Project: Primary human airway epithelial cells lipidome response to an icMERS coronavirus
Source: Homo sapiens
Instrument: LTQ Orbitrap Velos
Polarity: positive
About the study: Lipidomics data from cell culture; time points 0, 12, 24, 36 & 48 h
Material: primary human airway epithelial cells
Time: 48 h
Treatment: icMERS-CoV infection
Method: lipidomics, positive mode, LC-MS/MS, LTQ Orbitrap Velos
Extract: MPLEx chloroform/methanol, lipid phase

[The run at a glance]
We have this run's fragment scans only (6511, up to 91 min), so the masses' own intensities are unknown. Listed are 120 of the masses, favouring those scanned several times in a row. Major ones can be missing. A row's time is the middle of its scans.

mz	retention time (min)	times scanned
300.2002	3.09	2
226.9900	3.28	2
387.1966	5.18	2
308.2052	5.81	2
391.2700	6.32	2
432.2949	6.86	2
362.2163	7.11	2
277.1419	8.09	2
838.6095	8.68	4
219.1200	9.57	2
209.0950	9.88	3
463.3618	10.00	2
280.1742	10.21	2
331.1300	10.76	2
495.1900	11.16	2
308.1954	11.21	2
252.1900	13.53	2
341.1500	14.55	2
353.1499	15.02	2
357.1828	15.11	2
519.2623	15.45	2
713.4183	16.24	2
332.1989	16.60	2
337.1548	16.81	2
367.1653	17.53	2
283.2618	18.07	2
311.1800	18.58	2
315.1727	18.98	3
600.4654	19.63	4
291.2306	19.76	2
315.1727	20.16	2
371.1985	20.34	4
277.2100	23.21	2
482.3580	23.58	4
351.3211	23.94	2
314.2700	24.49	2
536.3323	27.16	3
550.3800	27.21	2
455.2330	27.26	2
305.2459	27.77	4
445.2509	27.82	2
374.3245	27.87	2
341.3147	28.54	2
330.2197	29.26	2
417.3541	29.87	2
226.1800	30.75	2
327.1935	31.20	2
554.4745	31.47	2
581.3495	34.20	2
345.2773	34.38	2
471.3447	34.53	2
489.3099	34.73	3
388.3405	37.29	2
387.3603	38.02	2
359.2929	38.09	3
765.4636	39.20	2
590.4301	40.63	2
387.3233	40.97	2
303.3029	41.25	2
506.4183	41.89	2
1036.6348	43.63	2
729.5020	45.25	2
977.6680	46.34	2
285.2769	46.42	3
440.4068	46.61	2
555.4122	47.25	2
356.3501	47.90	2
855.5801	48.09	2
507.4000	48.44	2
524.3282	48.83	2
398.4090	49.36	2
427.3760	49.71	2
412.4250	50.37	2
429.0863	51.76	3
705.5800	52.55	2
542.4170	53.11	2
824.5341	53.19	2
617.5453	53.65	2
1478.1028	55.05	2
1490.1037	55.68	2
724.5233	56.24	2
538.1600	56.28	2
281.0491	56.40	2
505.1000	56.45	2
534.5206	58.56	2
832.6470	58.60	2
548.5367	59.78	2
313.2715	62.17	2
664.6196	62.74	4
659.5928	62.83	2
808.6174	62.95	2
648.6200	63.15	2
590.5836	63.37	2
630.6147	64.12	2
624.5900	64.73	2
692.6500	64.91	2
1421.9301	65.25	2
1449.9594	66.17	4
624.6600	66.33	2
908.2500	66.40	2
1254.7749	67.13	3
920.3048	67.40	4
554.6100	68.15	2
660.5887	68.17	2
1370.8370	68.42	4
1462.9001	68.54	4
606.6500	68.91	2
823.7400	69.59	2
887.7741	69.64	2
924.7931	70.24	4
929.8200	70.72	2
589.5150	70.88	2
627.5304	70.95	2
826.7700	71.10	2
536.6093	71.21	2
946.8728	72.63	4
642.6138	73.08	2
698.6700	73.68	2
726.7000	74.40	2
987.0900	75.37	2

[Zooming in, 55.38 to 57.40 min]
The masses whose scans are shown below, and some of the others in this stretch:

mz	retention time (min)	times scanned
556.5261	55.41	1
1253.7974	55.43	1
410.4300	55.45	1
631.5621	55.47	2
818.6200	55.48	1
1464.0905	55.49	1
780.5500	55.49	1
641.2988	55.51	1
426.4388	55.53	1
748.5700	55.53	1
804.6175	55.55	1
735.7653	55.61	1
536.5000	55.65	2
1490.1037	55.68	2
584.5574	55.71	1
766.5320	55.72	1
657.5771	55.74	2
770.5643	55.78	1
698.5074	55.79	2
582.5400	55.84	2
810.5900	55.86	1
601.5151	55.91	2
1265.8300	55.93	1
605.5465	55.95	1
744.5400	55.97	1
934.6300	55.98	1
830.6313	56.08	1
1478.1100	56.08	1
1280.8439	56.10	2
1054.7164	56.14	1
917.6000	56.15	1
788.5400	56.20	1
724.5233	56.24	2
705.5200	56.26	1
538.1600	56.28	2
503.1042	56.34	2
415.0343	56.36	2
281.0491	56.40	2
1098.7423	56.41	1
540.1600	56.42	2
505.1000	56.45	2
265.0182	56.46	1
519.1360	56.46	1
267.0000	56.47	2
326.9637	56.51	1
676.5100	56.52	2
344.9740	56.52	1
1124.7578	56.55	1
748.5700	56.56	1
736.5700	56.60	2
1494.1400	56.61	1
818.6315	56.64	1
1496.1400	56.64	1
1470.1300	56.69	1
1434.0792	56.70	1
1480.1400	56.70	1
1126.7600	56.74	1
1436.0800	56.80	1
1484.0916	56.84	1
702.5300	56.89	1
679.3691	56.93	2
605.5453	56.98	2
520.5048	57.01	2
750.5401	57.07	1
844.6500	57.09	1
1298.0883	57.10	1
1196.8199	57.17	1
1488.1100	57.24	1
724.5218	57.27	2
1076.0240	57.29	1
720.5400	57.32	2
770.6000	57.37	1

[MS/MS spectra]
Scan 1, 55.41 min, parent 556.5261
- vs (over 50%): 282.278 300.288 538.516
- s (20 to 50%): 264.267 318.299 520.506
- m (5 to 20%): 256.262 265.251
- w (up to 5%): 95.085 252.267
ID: C34H70NO4+; most likely C34H69NO4 as [M+H]+. No structure assigned.
Peak formulas, by exact mass:
- 538.516 C34H68NO3+ loss of H2O
- 520.506 C34H66NO2+ loss of 2 H2O
- 318.299 C18H40NO3+
- 300.288 C18H38NO2+
- 282.278 C18H36NO+
- 265.251 C18H33O+
- 264.267 C18H34N+
- 256.262 C16H34NO+
- 252.267 C17H34N+
- 95.085 C7H11+

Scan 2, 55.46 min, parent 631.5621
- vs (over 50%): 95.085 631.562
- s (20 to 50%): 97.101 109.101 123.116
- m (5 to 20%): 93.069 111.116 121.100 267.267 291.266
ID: Tentative composition C41H75O4+.
Peak formulas, by exact mass:
- 631.562 C41H75O4+ precursor
- 291.266 C20H35O+
- 267.267 C18H35O+
- 123.116 C9H15+
- 121.100 C9H13+
- 111.116 C8H15+
- 109.101 C8H13+
- 97.101 C7H13+
- 95.085 C7H11+
- 93.069 C7H9+

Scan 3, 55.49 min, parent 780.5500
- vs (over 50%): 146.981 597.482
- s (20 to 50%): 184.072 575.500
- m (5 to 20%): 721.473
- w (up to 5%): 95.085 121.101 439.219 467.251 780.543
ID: C42H80NNaO8P+; most likely C42H80NO8P as [M+Na]+. No structure assigned. Class: Glycerophospholipids.
Peak formulas, by exact mass:
- 780.543 C42H80NNaO8P+ precursor
- 721.473 C39H71NaO8P+ loss of C3H9N
- 146.981 C2H5NaO4P+

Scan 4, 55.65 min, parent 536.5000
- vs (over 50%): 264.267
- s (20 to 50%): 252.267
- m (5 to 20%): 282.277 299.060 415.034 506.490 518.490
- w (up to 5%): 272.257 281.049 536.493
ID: Cer 18:1;O2/16:1, C34H65NO3, [M+H]+; ceramide by its class-specific fragments.
Peak formulas, by exact mass:
- 518.490 C34H64NO2+ loss of H2O
- 506.490 C33H64NO2+ loss of CH2O
- 282.277 C18H36NO+
- 272.257 C16H34NO2+
- 264.267 C18H34N+
- 252.267 C17H34N+

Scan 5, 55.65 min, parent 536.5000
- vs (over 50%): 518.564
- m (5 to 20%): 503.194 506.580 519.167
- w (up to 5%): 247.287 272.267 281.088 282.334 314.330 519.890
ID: Ion formula C34H66NO3+; adduct and structure open. A better scan would help confirm this. Much of the strong signal is not assigned to this ion.

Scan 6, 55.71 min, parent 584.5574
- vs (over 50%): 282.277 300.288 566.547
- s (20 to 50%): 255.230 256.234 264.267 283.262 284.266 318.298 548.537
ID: C36H74NO4+; most likely C36H73NO4 as [M+H]+. No structure assigned.
Peak formulas, by exact mass:
- 566.547 C36H72NO3+ loss of H2O
- 548.537 C36H70NO2+ loss of 2 H2O
- 318.298 C18H40NO3+
- 300.288 C18H38NO2+
- 283.262 C18H35O2+
- 282.277 C18H36NO+
- 264.267 C18H34N+
- 255.230 C16H31O2+

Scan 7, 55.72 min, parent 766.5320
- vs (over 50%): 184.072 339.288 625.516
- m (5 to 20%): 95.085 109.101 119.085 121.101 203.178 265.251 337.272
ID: Ion formula C43H77NO8P+; adduct and structure open.
Peak formulas, by exact mass:
- 625.516 C41H69O4+
- 339.288 C21H39O3+
- 337.272 C21H37O3+
- 265.251 C18H33O+
- 203.178 C15H23+
- 184.072 C5H15NO4P+
- 121.101 C9H13+
- 119.085 C9H11+
- 109.101 C8H13+
- 95.085 C7H11+

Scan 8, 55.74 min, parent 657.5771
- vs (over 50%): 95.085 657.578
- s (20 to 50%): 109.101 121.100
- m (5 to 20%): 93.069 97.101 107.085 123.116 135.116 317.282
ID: C43H77O4+; most likely C43H78O5 as [M+H-H2O]+. No structure assigned. Class: Glycerolipids.
Peak formulas, by exact mass:
- 657.578 C43H77O4+ precursor
- 317.282 C22H37O+
- 135.116 C10H15+
- 123.116 C9H15+
- 121.100 C9H13+
- 109.101 C8H13+
- 107.085 C8H11+
- 97.101 C7H13+
- 95.085 C7H11+
- 93.069 C7H9+

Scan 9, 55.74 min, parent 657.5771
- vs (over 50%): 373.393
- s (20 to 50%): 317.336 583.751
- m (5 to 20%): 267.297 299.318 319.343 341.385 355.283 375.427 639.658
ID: Ion formula C43H77O4+; adduct and structure open. A better scan would help confirm this. Much of the strong signal is not assigned to this ion.

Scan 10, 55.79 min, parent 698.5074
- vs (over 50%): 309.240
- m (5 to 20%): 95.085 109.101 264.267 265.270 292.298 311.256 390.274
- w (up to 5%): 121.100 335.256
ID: Ion formula C39H73NO7P+; adduct and structure open.
Peak formulas, by exact mass:
- 390.274 C20H41NO4P+
- 335.256 C21H35O3+
- 311.256 C19H35O3+
- 309.240 C19H33O3+
- 292.298 C20H38N+
- 264.267 C18H34N+
- 121.100 C9H13+
- 109.101 C8H13+
- 95.085 C7H11+

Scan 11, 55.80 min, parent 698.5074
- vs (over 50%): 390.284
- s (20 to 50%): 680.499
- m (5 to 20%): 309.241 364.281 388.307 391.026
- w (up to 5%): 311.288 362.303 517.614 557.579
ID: Ion formula C39H73NO7P+; adduct and structure open. A better scan would help confirm this.

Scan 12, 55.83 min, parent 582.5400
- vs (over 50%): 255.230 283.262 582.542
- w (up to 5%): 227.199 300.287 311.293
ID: Tentative composition C36H72NO4+.
Peak formulas, by exact mass:
- 582.542 C36H72NO4+ precursor
- 283.262 C18H35O2+
- 255.230 C16H31O2+

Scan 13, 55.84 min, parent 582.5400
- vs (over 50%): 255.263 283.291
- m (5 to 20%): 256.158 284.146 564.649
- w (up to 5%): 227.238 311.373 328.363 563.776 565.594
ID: Tentative composition C36H72NO4+. A better scan would help confirm this. Much of the strong signal is not assigned to this ion.

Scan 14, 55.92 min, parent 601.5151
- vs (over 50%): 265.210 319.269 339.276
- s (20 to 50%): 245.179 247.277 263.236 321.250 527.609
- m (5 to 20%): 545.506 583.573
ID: Tentative composition C39H69O4+.

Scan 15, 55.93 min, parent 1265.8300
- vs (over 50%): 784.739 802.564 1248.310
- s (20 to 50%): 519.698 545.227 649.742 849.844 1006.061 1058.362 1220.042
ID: Tentative composition C65H119N2O21+. The selected precursor is its M+2 isotope peak.

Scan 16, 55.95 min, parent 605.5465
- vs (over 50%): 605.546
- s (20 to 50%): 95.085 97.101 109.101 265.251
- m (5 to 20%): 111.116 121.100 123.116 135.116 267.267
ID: C39H73O4+; most likely C39H74O5 as [M+H-H2O]+. No structure assigned.
Peak formulas, by exact mass:
- 605.546 C39H73O4+ precursor
- 267.267 C18H35O+
- 265.251 C18H33O+
- 135.116 C10H15+
- 123.116 C9H15+
- 121.100 C9H13+
- 111.116 C8H15+
- 109.101 C8H13+
- 97.101 C7H13+
- 95.085 C7H11+

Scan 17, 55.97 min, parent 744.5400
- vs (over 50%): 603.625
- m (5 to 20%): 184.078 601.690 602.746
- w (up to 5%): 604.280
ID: Tentative composition C41H78NO8S+. Much of the strong signal is not assigned to this ion.

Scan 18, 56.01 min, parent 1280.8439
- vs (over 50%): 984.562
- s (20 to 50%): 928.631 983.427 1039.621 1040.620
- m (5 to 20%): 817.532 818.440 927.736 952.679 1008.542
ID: Tentative composition C65H122N3O21+. This ion alone may not settle the call.
Peak formulas, by exact mass:
- 1040.620 C50H92N2O20+•
- 1039.621 C51H93NO20+•
- 1008.542 C49H84O21+•
- 952.679 C52H94N3O12+
- 927.736 C49H103N2O13+
- 818.440 C35H68N3O18+

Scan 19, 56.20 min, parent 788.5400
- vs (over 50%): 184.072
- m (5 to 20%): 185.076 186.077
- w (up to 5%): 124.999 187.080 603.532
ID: Likely the lipid PS 36:2 (C42H78NO10P, [M+H]+).
Peak formulas, by exact mass:
- 184.072 C5H15NO4P+

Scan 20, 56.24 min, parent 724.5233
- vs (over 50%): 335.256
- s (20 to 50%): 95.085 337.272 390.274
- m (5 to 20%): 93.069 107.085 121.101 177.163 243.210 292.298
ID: C41H75NO7P+; most likely C41H74NO7P as [M+H]+. No structure assigned. Class: Glycerophospholipids.
Peak formulas, by exact mass:
- 390.274 C20H41NO4P+
- 337.272 C21H37O3+
- 335.256 C21H35O3+
- 292.298 C20H38N+
- 243.210 C18H27+
- 177.163 C13H21+
- 121.101 C9H13+
- 107.085 C8H11+
- 95.085 C7H11+
- 93.069 C7H9+

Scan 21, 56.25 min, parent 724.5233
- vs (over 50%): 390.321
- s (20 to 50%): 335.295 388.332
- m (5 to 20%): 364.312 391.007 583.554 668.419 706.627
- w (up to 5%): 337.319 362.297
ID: Ion formula C41H75NO7P+; adduct and structure open. A better scan would help confirm this.

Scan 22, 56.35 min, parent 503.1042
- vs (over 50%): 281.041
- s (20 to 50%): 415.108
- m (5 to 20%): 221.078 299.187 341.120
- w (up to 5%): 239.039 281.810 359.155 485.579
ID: Likely siloxane background ion. A better scan would help confirm this.

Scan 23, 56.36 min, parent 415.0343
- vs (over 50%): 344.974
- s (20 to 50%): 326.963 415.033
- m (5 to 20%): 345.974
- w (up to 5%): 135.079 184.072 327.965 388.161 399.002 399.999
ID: Likely inorganic or metal-containing ion.

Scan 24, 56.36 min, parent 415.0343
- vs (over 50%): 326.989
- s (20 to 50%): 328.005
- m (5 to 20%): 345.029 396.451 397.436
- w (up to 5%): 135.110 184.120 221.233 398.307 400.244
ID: Likely inorganic or metal-containing ion. A better scan would help confirm this.

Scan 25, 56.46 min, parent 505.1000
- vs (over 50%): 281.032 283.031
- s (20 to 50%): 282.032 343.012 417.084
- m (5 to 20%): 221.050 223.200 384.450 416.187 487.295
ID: Likely siloxane background ion. A better scan would help confirm this.

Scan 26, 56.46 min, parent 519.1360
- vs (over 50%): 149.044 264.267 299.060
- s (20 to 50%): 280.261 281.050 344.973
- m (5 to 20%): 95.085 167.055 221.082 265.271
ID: Small ions: 95.085 C7H11+.

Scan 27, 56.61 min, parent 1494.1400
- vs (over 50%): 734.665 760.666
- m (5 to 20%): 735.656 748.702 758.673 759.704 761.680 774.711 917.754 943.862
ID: Tentative composition C80H164N2NaO16P2+. This ion alone may not settle the call. Much of the strong signal is not assigned to this ion.

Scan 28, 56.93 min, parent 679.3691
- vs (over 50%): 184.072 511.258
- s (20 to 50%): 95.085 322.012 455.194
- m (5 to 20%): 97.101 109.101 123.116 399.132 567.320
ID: Small ions: 123.116 C9H15+, 109.101 C8H13+, 97.101 C7H13+, 95.085 C7H11+.

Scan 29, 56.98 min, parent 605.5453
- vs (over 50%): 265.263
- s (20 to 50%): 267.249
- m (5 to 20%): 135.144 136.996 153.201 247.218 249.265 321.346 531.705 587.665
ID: Ion formula C39H73O4+; adduct and structure open. A better scan would help confirm this.

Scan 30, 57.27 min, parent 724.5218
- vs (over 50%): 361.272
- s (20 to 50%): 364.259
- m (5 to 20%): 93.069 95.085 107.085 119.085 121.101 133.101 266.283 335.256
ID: Ion formula C41H75NO7P+; adduct and structure open.
Peak formulas, by exact mass:
- 364.259 C18H39NO4P+
- 361.272 C23H37O3+
- 335.256 C21H35O3+
- 266.283 C18H36N+
- 133.101 C10H13+
- 121.101 C9H13+
- 119.085 C9H11+
- 107.085 C8H11+
- 95.085 C7H11+
- 93.069 C7H9+

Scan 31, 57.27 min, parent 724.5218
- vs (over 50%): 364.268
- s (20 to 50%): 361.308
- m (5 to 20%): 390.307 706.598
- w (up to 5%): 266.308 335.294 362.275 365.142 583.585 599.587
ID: Ion formula C41H75NO7P+; adduct and structure open. A better scan would help confirm this.

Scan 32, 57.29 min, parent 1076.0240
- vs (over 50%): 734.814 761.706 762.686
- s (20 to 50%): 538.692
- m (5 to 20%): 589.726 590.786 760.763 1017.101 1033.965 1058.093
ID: Tentative composition C68H135N2O6+. This ion alone may not settle the call.

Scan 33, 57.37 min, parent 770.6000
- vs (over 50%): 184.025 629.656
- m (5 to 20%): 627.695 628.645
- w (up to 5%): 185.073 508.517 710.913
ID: Tentative composition C44H85NO7P+.

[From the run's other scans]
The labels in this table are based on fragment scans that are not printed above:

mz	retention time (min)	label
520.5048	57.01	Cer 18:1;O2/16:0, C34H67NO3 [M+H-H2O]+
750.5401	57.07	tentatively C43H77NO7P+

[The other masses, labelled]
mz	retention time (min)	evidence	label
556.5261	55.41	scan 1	probably C34H69NO4 [M+H]+
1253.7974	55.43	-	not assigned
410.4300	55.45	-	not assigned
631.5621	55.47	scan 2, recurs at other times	tentatively C41H75O4+ (perhaps background, or a peak's tail)
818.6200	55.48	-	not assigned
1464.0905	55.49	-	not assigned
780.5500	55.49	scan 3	probably C42H80NO8P [M+Na]+
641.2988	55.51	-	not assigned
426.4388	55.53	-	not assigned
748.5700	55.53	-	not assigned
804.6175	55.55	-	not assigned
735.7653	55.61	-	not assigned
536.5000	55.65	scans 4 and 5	Cer 18:1;O2/16:1, C34H65NO3 [M+H]+
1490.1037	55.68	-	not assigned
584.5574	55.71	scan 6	probably C36H73NO4 [M+H]+
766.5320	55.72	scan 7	C43H77NO8P+
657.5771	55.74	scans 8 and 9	probably C43H78O5 [M+H-H2O]+
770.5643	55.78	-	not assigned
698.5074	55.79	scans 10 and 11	C39H73NO7P+
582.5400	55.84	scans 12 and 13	tentatively C36H72NO4+
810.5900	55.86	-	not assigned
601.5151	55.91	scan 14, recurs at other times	tentatively C39H69O4+ (perhaps background, or a peak's tail)
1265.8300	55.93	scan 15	perhaps an isotope peak of C65H119N2O21+
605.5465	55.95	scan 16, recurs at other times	probably C39H74O5 [M+H-H2O]+ (perhaps background, or a peak's tail)
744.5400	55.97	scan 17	tentatively C41H78NO8S+ (the spectrum may be mixed)
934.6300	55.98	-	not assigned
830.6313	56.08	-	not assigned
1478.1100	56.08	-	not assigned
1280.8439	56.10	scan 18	tentatively C65H122N3O21+
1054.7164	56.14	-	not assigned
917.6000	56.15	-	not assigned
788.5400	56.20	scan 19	likely PS 36:2, C42H78NO10P [M+H]+
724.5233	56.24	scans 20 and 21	probably C41H74NO7P [M+H]+
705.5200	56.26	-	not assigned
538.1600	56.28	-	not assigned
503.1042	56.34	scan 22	probably a siloxane background ion
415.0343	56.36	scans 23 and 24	probably an inorganic or metal-containing ion
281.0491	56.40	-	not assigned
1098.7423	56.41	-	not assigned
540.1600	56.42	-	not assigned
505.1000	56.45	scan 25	probably a siloxane background ion
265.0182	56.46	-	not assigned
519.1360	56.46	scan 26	not assigned
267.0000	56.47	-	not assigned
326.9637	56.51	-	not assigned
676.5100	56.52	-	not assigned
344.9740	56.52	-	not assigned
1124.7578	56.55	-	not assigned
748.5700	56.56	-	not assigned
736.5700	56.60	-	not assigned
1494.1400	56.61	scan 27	tentatively C80H164N2NaO16P2+ (the spectrum may be mixed)
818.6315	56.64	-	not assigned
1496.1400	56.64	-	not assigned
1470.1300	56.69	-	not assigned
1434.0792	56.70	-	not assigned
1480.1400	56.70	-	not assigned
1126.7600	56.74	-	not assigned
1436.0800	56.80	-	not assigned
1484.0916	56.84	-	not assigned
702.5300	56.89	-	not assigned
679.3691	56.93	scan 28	not assigned
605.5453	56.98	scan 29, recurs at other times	probably C39H73O4+ (perhaps background, or a peak's tail)
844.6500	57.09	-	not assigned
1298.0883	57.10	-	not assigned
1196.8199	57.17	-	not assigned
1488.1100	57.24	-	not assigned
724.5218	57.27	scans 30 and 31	C41H75NO7P+
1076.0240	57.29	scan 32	tentatively C68H135N2O6+
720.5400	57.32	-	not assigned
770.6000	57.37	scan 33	tentatively C44H85NO7P+